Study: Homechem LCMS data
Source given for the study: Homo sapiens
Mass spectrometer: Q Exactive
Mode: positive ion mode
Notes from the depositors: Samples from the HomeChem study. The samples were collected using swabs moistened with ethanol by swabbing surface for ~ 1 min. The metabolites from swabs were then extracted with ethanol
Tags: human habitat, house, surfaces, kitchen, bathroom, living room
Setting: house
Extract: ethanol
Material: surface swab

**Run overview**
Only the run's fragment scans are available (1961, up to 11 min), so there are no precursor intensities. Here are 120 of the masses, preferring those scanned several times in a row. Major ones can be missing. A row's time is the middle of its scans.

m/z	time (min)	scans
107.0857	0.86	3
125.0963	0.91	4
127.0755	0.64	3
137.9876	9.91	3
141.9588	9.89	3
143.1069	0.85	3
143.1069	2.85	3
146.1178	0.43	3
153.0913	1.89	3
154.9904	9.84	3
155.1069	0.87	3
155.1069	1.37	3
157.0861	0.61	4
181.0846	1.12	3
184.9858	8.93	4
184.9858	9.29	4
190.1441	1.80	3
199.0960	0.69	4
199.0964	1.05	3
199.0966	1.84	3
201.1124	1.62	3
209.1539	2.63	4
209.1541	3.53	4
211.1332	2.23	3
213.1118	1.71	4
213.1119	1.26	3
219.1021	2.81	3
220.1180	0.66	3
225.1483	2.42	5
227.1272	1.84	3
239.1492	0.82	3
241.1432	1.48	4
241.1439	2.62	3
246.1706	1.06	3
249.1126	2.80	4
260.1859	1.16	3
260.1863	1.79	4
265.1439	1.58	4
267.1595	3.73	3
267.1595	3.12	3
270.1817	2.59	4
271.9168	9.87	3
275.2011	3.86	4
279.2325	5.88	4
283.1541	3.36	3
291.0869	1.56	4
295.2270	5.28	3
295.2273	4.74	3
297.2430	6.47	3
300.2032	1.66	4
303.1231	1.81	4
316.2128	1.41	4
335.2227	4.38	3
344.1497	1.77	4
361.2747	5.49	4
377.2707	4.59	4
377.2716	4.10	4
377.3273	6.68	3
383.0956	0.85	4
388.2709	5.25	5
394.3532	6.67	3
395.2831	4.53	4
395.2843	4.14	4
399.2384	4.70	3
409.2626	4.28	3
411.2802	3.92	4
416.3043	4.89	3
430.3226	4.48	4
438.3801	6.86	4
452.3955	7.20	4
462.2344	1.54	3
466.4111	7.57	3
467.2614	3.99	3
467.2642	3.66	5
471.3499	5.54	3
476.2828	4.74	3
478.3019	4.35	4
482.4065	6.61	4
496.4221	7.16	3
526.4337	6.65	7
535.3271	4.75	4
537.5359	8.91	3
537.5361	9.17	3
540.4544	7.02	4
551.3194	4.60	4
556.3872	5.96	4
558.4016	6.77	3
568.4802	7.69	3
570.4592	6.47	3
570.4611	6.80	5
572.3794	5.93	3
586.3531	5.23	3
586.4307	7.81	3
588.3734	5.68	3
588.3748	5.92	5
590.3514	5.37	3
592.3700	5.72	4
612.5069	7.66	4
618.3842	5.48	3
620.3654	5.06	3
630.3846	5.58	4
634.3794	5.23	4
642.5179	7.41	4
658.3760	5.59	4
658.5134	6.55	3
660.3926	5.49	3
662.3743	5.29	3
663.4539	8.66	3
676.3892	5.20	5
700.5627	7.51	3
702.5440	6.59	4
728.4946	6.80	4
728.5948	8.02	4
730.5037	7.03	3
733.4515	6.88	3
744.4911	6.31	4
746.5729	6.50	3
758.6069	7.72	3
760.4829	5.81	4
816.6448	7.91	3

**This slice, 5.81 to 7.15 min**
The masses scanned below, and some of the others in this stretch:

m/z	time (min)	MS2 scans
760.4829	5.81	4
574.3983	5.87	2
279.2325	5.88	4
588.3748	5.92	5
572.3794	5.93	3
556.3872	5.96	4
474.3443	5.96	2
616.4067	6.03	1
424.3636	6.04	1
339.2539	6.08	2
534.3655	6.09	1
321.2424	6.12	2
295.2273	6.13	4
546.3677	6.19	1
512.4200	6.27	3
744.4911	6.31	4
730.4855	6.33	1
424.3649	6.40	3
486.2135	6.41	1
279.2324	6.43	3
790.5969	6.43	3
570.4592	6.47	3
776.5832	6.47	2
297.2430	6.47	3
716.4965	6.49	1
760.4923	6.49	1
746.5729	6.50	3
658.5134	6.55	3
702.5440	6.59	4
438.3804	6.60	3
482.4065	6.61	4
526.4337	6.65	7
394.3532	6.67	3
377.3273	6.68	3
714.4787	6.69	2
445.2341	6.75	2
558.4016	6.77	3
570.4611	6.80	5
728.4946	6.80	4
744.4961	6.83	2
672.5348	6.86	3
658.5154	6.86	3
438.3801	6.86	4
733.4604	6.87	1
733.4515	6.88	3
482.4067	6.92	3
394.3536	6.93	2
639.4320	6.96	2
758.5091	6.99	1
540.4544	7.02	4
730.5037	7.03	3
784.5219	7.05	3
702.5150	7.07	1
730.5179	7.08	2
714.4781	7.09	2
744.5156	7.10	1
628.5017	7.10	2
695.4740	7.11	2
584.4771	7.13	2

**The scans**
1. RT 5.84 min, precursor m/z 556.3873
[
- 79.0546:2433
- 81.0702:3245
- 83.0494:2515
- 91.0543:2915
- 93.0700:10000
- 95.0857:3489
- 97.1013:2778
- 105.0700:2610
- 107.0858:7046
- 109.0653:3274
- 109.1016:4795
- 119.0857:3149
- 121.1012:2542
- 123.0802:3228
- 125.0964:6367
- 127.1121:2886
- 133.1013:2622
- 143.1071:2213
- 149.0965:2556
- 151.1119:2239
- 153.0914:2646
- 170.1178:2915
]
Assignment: Tentative composition C30H54NO8+. Another ion of the same compound would help confirm this. Estimated probability 0.64.
Fragment ions:
- 170.1178: C9H16NO2+
- 153.0914: C9H13O2+
- 151.1119: C10H15O+
- 149.0965: C10H13O+
- 143.1071: C8H15O2+
- 133.1013: C10H13+
- 127.1121: C8H15O+
- 119.0857: C9H11+
- 109.1016: C8H13+
- 109.0653: C7H9O+
- 107.0858: C8H11+
- 105.0700: C8H9+
- 97.1013: C7H13+
- 95.0857: C7H11+
- 93.0700: C7H9+
- 91.0543: C7H7+
- 83.0494: C5H7O+
- 81.0702: C6H9+
- 79.0546: C6H7+

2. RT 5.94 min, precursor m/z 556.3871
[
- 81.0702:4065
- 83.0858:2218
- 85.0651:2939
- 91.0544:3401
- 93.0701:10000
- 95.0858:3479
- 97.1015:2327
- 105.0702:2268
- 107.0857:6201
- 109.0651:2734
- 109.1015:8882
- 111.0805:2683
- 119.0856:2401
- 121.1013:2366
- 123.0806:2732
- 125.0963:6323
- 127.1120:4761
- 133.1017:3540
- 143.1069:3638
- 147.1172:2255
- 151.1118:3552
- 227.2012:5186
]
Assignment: Likely formula C30H50O8 ([M+NH4]+, ion C30H54NO8+). Another ion of the same compound would help confirm this. Estimated probability 0.73.
Fragment ions:
- 227.2012: C14H27O2+
- 151.1118: C10H15O+
- 147.1172: C11H15+
- 143.1069: C8H15O2+
- 133.1017: C10H13+
- 127.1120: C8H15O+
- 119.0856: C9H11+
- 111.0805: C7H11O+
- 109.1015: C8H13+
- 109.0651: C7H9O+
- 107.0857: C8H11+
- 105.0702: C8H9+
- 97.1015: C7H13+
- 95.0858: C7H11+
- 93.0701: C7H9+
- 91.0544: C7H7+
- 85.0651: C5H9O+
- 83.0858: C6H11+
- 81.0702: C6H9+

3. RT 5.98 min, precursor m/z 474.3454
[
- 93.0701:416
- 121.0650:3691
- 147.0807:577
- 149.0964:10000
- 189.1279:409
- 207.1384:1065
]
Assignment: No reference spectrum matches. Formula: undetermined. By mass alone: 149.0964 C10H13O+, 121.0650 C8H9O+.

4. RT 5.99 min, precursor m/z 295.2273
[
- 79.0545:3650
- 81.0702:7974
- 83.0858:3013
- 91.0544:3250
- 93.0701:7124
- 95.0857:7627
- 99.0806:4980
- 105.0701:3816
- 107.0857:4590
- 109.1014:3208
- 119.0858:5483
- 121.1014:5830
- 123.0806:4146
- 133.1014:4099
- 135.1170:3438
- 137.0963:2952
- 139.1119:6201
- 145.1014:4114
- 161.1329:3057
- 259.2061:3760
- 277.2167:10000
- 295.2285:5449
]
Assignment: The ion is C18H31O3+. Estimated probability 1.00.
Fragment ions:
- 295.2285: precursor
- 277.2167: C18H29O2+ loss of H2O
- 259.2061: C18H27O+ loss of 2 H2O
- 161.1329: C12H17+ loss of C6H14O3
- 145.1014: C11H13+
- 139.1119: C9H15O+ loss of C9H16O2
- 137.0963: C9H13O+ loss of C9H18O2
- 135.1170: C10H15+ loss of C8H16O3
- 133.1014: C10H13+ loss of C8H18O3
- 119.0858: C9H11+ loss of C9H20O3
- 109.1014: C8H13+ loss of C10H18O3
- 107.0857: C8H11+ loss of C10H20O3
- 105.0701: C8H9+ loss of C10H22O3
- 99.0806: C6H11O+ loss of C12H20O2
- 95.0857: C7H11+
- 93.0701: C7H9+
- 91.0544: C7H7+
- 83.0858: C6H11+
- 81.0702: C6H9+
- 79.0545: C6H7+

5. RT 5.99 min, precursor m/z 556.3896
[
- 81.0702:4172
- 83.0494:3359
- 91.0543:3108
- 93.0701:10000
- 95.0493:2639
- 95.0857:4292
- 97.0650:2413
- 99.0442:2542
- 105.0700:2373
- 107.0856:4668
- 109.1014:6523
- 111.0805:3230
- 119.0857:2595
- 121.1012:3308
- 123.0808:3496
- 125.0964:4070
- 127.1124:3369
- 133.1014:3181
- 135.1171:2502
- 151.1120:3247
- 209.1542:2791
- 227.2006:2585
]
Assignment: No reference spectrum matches. Formula: undetermined. By mass alone: 151.1120 C10H15O+, 135.1171 C10H15+, 133.1014 C10H13+, 127.1124 C8H15O+, 119.0857 C9H11+, 111.0805 C7H11O+, 109.1014 C8H13+, 107.0856 C8H11+, 105.0700 C8H9+, 99.0442 C5H7O2+, 97.0650 C6H9O+, 95.0857 C7H11+, 95.0493 C6H7O+, 93.0701 C7H9+, 91.0543 C7H7+, 83.0494 C5H7O+, 81.0702 C6H9+.

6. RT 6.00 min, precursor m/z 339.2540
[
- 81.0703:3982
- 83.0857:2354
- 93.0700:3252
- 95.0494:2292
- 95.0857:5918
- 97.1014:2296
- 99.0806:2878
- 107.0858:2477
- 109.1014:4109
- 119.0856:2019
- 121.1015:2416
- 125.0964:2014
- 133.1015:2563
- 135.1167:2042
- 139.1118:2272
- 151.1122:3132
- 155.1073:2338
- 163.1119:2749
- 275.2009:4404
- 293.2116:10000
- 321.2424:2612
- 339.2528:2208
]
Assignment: Tentatively the lipid FA 18:3;O2 ethyl ester (C20H34O4, [M+H]+). Estimated probability 0.51.
Fragment ions:
- 339.2528: precursor
- 321.2424: C20H33O3+ loss of H2O
- 293.2116: C18H29O3+ loss of C2H6O
- 275.2009: C18H27O2+
- 163.1119: C11H15O+ loss of C9H20O3
- 155.1073: C9H15O2+ loss of C11H20O2
- 151.1122: C10H15O+ loss of C10H20O3
- 139.1118: C9H15O+
- 135.1167: C10H15+
- 133.1015: C10H13+
- 119.0856: C9H11+
- 109.1014: C8H13+
- 107.0858: C8H11+
- 99.0806: C6H11O+
- 97.1014: C7H13+
- 95.0857: C7H11+
- 95.0494: C6H7O+
- 93.0700: C7H9+
- 83.0857: C6H11+
- 81.0703: C6H9+

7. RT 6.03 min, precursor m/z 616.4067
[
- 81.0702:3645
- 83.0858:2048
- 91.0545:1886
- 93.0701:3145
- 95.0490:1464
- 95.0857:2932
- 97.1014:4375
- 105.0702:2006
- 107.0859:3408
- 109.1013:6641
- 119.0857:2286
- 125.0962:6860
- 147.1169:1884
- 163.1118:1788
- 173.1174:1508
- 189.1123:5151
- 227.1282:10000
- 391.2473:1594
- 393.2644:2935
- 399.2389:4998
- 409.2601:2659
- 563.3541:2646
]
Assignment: Tentative composition C32H58NO10+. Another ion of the same compound would help confirm this. Estimated probability 0.79.
Fragment ions:
- 409.2601: C23H37O6+
- 399.2389: C21H35O7+
- 393.2644: C23H37O5+
- 227.1282: C12H19O4+
- 189.1123: C9H17O4+
- 173.1174: C9H17O3+
- 163.1118: C11H15O+
- 147.1169: C11H15+
- 119.0857: C9H11+
- 109.1013: C8H13+
- 107.0859: C8H11+
- 105.0702: C8H9+
- 97.1014: C7H13+
- 95.0857: C7H11+
- 95.0490: C6H7O+
- 93.0701: C7H9+
- 91.0545: C7H7+
- 83.0858: C6H11+
- 81.0702: C6H9+

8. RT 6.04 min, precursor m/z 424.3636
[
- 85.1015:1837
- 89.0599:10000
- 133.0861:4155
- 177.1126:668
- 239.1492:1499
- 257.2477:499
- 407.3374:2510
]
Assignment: [M+NH4]+ of C22H46O6; probably Laureth-5, CCCCCCCCCCCCOCCOCCOCCOCCOCCO or a near isomer. Estimated probability 0.82. Likely class: Organooxygen compounds.
Fragment ions:
- 407.3374: C22H47O6+ loss of NH3
- 239.1492: C10H23O6+ loss of C12H27N
- 85.1015: C6H13+

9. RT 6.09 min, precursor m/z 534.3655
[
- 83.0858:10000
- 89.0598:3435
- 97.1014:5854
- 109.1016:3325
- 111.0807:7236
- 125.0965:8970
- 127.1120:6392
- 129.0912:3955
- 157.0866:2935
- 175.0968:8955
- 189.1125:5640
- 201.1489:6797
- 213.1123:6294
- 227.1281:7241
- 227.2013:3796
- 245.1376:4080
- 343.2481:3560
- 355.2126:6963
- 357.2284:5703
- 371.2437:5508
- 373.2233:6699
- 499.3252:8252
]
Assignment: Tentative composition C27H52NO9+.
Fragment ions:
- 499.3252: C27H47O8+ loss of H2O + NH3
- 373.2233: C19H33O7+ loss of C8H19NO2
- 371.2437: C20H35O6+ loss of C7H17NO3
- 357.2284: C19H33O6+ loss of C8H19NO3
- 343.2481: C19H35O5+ loss of C8H17NO4
- 227.2013: C14H27O2+
- 227.1281: C12H19O4+
- 213.1123: C11H17O4+
- 201.1489: C11H21O3+
- 189.1125: C9H17O4+
- 175.0968: C8H15O4+
- 157.0866: C8H13O3+
- 129.0912: C7H13O2+
- 127.1120: C8H15O+
- 111.0807: C7H11O+
- 109.1016: C8H13+
- 97.1014: C7H13+
- 89.0598: C4H9O2+
- 83.0858: C6H11+

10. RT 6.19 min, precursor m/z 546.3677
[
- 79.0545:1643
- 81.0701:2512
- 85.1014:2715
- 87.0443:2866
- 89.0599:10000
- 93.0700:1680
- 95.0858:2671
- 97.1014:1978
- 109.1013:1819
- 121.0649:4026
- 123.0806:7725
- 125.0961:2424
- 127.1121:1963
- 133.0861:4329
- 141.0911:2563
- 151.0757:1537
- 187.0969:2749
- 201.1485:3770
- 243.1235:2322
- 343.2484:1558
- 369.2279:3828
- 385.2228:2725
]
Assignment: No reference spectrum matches. Formula: undetermined. By mass alone: 141.0911 C8H13O2+, 133.0861 C6H13O3+, 127.1121 C8H15O+, 121.0649 C8H9O+, 109.1013 C8H13+, 97.1014 C7H13+, 95.0858 C7H11+, 93.0700 C7H9+, 89.0599 C4H9O2+, 87.0443 C4H7O2+, 85.1014 C6H13+, 81.0701 C6H9+, 79.0545 C6H7+.

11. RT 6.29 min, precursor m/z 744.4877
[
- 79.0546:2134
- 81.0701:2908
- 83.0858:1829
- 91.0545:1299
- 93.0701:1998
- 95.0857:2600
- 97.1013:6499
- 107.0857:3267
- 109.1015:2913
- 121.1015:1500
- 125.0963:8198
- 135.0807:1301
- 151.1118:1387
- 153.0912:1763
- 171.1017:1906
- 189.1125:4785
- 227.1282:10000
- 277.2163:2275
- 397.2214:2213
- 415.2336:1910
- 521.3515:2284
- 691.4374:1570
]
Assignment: Tentative composition C37H71NNaO12+. Another ion of the same compound would help confirm this. Estimated probability 0.66.
Fragment ions:
- 415.2336: C21H35O8+
- 277.2163: C18H29O2+
- 227.1282: C12H19O4+
- 189.1125: C9H17O4+
- 171.1017: C9H15O3+
- 153.0912: C9H13O2+
- 151.1118: C10H15O+
- 109.1015: C8H13+
- 107.0857: C8H11+
- 97.1013: C7H13+
- 95.0857: C7H11+
- 93.0701: C7H9+
- 91.0545: C7H7+
- 83.0858: C6H11+
- 81.0701: C6H9+
- 79.0546: C6H7+

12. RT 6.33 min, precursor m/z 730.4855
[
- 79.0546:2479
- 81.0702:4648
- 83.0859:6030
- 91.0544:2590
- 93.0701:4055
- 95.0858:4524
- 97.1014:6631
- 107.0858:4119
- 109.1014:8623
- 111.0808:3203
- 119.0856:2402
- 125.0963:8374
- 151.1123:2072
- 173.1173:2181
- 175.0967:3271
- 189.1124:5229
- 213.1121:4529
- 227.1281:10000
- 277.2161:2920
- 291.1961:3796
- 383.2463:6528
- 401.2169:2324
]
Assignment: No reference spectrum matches. Candidate ion formulas, none certain: C49H64NO4+ 0.19. By mass alone: 151.1123 C10H15O+, 119.0856 C9H11+, 111.0808 C7H11O+, 109.1014 C8H13+, 107.0858 C8H11+, 97.1014 C7H13+, 95.0858 C7H11+, 93.0701 C7H9+, 91.0544 C7H7+, 83.0859 C6H11+, 81.0702 C6H9+, 79.0546 C6H7+.

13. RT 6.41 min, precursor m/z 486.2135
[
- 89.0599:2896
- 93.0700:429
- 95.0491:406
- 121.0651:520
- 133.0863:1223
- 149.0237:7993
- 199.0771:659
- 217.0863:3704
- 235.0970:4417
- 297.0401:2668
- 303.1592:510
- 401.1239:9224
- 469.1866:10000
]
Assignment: Likely formula C26H28O8 ([M+NH4]+, ion C26H32NO8+). Estimated probability 0.75.
Fragment ions:
- 469.1866: C26H29O8+ loss of NH3
- 401.1239: C21H21O8+ loss of C5H11N
- 303.1592: C18H23O4+ loss of C8H9NO4
- 297.0401: C16H9O6+ loss of C10H23NO2
- 235.0970: C13H15O4+
- 217.0863: C13H13O3+
- 149.0237: C8H5O3+
- 133.0863: C6H13O3+
- 121.0651: C8H9O+
- 95.0491: C6H7O+
- 93.0700: C7H9+
- 89.0599: C4H9O2+
Chance of each structure for C26H28O8 [M+NH4]+:
- CC1(C)COC(=O)c2cccc(c2)C(=O)OCC(C)(C)COC(=O)c2cccc(c2)C(=O)OC1 (17%)
- CC1(C)COC(=O)c2ccc(cc2)C(=O)OCC(C)(C)COC(=O)c2ccc(cc2)C(=O)OC1 (16%)
- O=C1OCCCCCOC(=O)c2ccc(cc2)C(=O)OCCCCCOC(=O)c2ccc1cc2 (15%)
- CC1(C)COC(=O)c2ccccc2C(=O)OCC(C)(C)COC(=O)c2ccccc2C(=O)OC1 (4%)
- not listed (48%)

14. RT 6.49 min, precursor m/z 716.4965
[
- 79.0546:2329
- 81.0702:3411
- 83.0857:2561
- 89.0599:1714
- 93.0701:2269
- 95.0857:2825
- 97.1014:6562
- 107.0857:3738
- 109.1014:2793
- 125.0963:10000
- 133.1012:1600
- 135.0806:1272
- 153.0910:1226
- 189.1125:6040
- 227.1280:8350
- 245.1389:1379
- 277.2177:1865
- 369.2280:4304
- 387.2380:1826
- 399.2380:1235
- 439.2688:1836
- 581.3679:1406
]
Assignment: Likely formula C38H66O11 ([M+NH4]+, ion C38H70NO11+). Estimated probability 0.83.
Fragment ions:
- 439.2688: C24H39O7+
- 399.2380: C21H35O7+
- 387.2380: C20H35O7+
- 369.2280: C20H33O6+
- 277.2177: C18H29O2+
- 245.1389: C12H21O5+
- 227.1280: C12H19O4+
- 189.1125: C9H17O4+
- 153.0910: C9H13O2+
- 133.1012: C10H13+
- 109.1014: C8H13+
- 107.0857: C8H11+
- 97.1014: C7H13+
- 95.0857: C7H11+
- 93.0701: C7H9+
- 83.0857: C6H11+
- 81.0702: C6H9+
- 79.0546: C6H7+

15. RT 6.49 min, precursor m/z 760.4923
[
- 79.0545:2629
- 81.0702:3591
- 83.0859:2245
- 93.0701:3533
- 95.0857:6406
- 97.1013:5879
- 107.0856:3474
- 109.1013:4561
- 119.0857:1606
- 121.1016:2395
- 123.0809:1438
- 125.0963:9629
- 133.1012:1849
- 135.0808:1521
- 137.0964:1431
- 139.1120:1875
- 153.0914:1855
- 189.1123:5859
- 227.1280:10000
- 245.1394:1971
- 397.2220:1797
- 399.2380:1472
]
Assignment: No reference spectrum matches. Formula: undetermined. By mass alone: 139.1120 C9H15O+, 137.0964 C9H13O+, 133.1012 C10H13+, 119.0857 C9H11+, 109.1013 C8H13+, 107.0856 C8H11+, 97.1013 C7H13+, 95.0857 C7H11+, 93.0701 C7H9+, 83.0859 C6H11+, 81.0702 C6H9+, 79.0545 C6H7+.

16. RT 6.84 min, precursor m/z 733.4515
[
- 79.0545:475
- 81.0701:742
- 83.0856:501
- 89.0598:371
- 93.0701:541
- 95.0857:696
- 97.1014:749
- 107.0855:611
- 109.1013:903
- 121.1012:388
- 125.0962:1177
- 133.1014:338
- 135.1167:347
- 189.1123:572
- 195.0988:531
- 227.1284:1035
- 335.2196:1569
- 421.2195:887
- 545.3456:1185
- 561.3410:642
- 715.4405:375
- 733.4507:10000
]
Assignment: Likely formula C39H66O11 ([M+Na]+, ion C39H66NaO11+). Another ion of the same compound would help confirm this. Estimated probability 0.79.
Fragment ions:
- 733.4507: precursor
- 715.4405: C39H64NaO10+ loss of H2O
- 545.3456: C30H50NaO7+ loss of C9H16O4
- 421.2195: C21H34NaO7+
- 335.2196: C18H32NaO4+
- 227.1284: C12H19O4+
- 195.0988: C9H16NaO3+
- 189.1123: C9H17O4+
- 135.1167: C10H15+
- 133.1014: C10H13+
- 109.1013: C8H13+
- 107.0855: C8H11+
- 97.1014: C7H13+
- 95.0857: C7H11+
- 93.0701: C7H9+
- 83.0856: C6H11+
- 81.0701: C6H9+
- 79.0545: C6H7+

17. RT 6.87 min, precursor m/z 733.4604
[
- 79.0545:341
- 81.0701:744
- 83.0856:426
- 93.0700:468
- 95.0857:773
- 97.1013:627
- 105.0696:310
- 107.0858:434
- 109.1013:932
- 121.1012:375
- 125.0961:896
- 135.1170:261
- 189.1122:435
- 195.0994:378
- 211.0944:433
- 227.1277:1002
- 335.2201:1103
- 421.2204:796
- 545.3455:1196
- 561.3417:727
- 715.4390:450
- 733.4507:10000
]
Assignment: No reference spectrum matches. Formula: undetermined. By mass alone: 135.1170 C10H15+, 109.1013 C8H13+, 107.0858 C8H11+, 105.0696 C8H9+, 97.1013 C7H13+, 95.0857 C7H11+, 93.0700 C7H9+, 83.0856 C6H11+, 81.0701 C6H9+, 79.0545 C6H7+.

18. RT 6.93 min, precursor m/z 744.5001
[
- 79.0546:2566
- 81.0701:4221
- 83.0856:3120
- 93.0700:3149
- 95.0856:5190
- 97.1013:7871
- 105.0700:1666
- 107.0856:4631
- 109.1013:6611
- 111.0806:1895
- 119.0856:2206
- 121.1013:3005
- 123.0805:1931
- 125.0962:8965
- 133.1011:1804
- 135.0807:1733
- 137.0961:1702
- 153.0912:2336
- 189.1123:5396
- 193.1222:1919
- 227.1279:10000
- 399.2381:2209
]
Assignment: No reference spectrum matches. Candidate ion formulas, none certain: C50H66NO4+ 0.12. By mass alone: 137.0961 C9H13O+, 133.1011 C10H13+, 119.0856 C9H11+, 111.0806 C7H11O+, 109.1013 C8H13+, 107.0856 C8H11+, 105.0700 C8H9+, 97.1013 C7H13+, 95.0856 C7H11+, 93.0700 C7H9+, 83.0856 C6H11+, 81.0701 C6H9+, 79.0546 C6H7+.

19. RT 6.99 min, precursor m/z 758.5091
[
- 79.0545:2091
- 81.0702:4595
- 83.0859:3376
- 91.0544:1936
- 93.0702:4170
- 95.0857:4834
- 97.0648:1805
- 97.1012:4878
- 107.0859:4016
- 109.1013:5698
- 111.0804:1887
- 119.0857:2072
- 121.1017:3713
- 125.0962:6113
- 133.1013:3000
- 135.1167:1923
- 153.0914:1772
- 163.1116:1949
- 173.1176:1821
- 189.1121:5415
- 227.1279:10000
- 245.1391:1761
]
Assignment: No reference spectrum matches. Candidate ion formulas, none certain: C40H72NO12+ 0.15. By mass alone: 173.1176 C9H17O3+, 135.1167 C10H15+, 133.1013 C10H13+, 119.0857 C9H11+, 111.0804 C7H11O+, 109.1013 C8H13+, 107.0859 C8H11+, 97.1012 C7H13+, 97.0648 C6H9O+, 95.0857 C7H11+, 93.0702 C7H9+, 91.0544 C7H7+, 83.0859 C6H11+, 81.0702 C6H9+, 79.0545 C6H7+.

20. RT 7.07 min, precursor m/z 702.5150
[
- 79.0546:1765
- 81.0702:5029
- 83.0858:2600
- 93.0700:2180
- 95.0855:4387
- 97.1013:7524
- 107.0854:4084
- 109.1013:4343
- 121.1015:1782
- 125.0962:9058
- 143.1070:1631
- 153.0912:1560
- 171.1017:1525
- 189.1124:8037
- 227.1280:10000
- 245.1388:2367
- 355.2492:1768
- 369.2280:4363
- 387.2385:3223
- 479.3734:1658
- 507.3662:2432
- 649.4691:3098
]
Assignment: Tentative composition C38H72NO10+.
Fragment ions:
- 649.4691: C38H65O8+ loss of 2 H2O + NH3
- 479.3734: C29H51O5+
- 387.2385: C20H35O7+
- 369.2280: C20H33O6+
- 355.2492: C20H35O5+
- 245.1388: C12H21O5+
- 227.1280: C12H19O4+
- 189.1124: C9H17O4+
- 171.1017: C9H15O3+
- 153.0912: C9H13O2+
- 143.1070: C8H15O2+
- 109.1013: C8H13+
- 107.0854: C8H11+
- 97.1013: C7H13+
- 95.0855: C7H11+
- 93.0700: C7H9+
- 83.0858: C6H11+
- 81.0702: C6H9+
- 79.0546: C6H7+

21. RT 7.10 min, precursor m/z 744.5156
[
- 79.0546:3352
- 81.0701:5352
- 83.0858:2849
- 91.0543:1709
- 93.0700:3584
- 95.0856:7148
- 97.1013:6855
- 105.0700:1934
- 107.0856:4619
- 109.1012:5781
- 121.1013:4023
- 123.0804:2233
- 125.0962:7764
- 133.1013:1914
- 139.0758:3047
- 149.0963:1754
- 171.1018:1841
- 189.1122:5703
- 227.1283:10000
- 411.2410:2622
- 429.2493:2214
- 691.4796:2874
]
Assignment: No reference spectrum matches. Candidate ion formulas, none certain: C40H75NO9P+ 0.17. By mass alone: 171.1018 C9H15O3+, 149.0963 C10H13O+, 133.1013 C10H13+, 109.1012 C8H13+, 107.0856 C8H11+, 105.0700 C8H9+, 97.1013 C7H13+, 95.0856 C7H11+, 93.0700 C7H9+, 91.0543 C7H7+, 83.0858 C6H11+, 81.0701 C6H9+, 79.0546 C6H7+.

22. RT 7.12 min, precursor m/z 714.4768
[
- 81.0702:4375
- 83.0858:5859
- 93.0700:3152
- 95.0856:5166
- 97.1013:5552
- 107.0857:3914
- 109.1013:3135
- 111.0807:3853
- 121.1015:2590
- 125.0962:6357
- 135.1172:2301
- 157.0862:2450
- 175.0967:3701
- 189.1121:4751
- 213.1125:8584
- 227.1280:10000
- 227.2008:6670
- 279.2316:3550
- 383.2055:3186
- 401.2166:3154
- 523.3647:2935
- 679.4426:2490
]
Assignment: Tentative composition C38H68NO11+. Estimated probability 0.55.
Fragment ions:
- 679.4426: C38H63O10+ loss of H2O + NH3
- 523.3647: C30H51O7+ loss of C8H17NO4
- 401.2166: C20H33O8+
- 383.2055: C20H31O7+
- 279.2316: C18H31O2+
- 227.2008: C14H27O2+
- 227.1280: C12H19O4+
- 213.1125: C11H17O4+
- 189.1121: C9H17O4+
- 175.0967: C8H15O4+
- 157.0862: C8H13O3+
- 135.1172: C10H15+
- 111.0807: C7H11O+
- 109.1013: C8H13+
- 107.0857: C8H11+
- 97.1013: C7H13+
- 95.0856: C7H11+
- 93.0700: C7H9+
- 83.0858: C6H11+
- 81.0702: C6H9+

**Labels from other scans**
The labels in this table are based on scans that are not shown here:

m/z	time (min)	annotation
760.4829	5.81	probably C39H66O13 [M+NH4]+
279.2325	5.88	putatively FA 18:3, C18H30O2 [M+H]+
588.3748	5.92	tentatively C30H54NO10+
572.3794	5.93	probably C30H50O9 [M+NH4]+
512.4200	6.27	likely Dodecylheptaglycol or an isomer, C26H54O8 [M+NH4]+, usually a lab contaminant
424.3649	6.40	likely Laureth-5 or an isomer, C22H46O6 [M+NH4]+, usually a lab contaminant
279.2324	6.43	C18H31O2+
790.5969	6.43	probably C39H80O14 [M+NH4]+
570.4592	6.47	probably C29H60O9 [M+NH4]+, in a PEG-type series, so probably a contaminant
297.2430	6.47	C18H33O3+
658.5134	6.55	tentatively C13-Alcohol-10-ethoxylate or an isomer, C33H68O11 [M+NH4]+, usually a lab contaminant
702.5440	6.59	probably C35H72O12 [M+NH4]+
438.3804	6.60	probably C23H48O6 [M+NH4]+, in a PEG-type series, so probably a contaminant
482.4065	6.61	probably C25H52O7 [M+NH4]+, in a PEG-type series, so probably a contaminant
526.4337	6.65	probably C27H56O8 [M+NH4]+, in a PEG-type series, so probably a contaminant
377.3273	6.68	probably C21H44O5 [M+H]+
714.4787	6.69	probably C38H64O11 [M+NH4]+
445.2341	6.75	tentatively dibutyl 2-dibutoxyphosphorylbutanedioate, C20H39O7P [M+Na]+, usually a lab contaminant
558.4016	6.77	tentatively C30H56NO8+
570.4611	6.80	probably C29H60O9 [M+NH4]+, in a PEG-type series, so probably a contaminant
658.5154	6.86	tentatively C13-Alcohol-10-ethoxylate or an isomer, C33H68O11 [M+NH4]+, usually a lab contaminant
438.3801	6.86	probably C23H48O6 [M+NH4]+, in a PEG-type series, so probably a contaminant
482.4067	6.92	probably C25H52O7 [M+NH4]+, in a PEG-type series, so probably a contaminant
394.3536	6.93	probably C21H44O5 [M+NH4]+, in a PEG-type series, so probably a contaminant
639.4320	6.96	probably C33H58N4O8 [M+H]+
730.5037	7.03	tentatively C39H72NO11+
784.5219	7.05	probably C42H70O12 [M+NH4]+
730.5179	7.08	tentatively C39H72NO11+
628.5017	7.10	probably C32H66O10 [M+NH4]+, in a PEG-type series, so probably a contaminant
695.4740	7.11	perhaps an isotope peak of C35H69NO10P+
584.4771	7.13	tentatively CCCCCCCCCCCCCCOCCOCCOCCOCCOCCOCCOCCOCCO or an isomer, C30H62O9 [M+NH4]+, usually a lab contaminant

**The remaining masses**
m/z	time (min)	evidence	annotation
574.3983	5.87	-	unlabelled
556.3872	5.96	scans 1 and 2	probably C30H50O8 [M+NH4]+
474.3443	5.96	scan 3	unlabelled
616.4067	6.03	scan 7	tentatively C32H58NO10+
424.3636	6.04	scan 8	likely Laureth-5 or an isomer, C22H46O6 [M+NH4]+, usually a lab contaminant
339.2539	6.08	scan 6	tentatively FA 18:3;O2 ethyl ester, C20H34O4 [M+H]+
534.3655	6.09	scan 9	tentatively C27H52NO9+
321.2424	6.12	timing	probably [M+H-H2O]+ of the molecule that gives 339.2539 (tentatively FA 18:3;O2 ethyl ester)
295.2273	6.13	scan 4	C18H31O3+
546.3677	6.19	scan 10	unlabelled
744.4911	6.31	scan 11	tentatively C37H71NNaO12+
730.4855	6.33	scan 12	unlabelled
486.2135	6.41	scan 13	probably C26H28O8 [M+NH4]+
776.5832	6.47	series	probably a PEG-type polymer or detergent, one of a series with steps of C2H4O
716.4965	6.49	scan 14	probably C38H66O11 [M+NH4]+
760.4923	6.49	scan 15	unlabelled
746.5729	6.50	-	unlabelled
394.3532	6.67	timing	probably [M+NH4]+ of the molecule that gives 377.3273 (C21H44O5)
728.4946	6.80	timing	probably [M+NH4]+ of the molecule that gives 733.4515 (C39H66O11)
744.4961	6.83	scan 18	unlabelled
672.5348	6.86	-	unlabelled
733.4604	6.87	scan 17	unlabelled
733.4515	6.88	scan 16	probably C39H66O11 [M+Na]+
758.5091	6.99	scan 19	unlabelled
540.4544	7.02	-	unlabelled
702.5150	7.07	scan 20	tentatively C38H72NO10+
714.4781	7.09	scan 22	tentatively C38H68NO11+
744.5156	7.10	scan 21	unlabelled

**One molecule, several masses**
- At 6.08 min, 2 masses probably come from one molecule, tentatively FA 18:3;O2 ethyl ester (C20H34O4): 339.2539 [M+H]+ and 321.2424 [M+H-H2O]+.
- At 6.68 min, 2 masses probably come from one molecule, C21H44O5: 377.3273 [M+H]+ and 394.3532 [M+NH4]+.
- At 6.88 min, 2 masses probably come from one molecule, C39H66O11: 733.4515 [M+Na]+ and 728.4946 [M+NH4]+.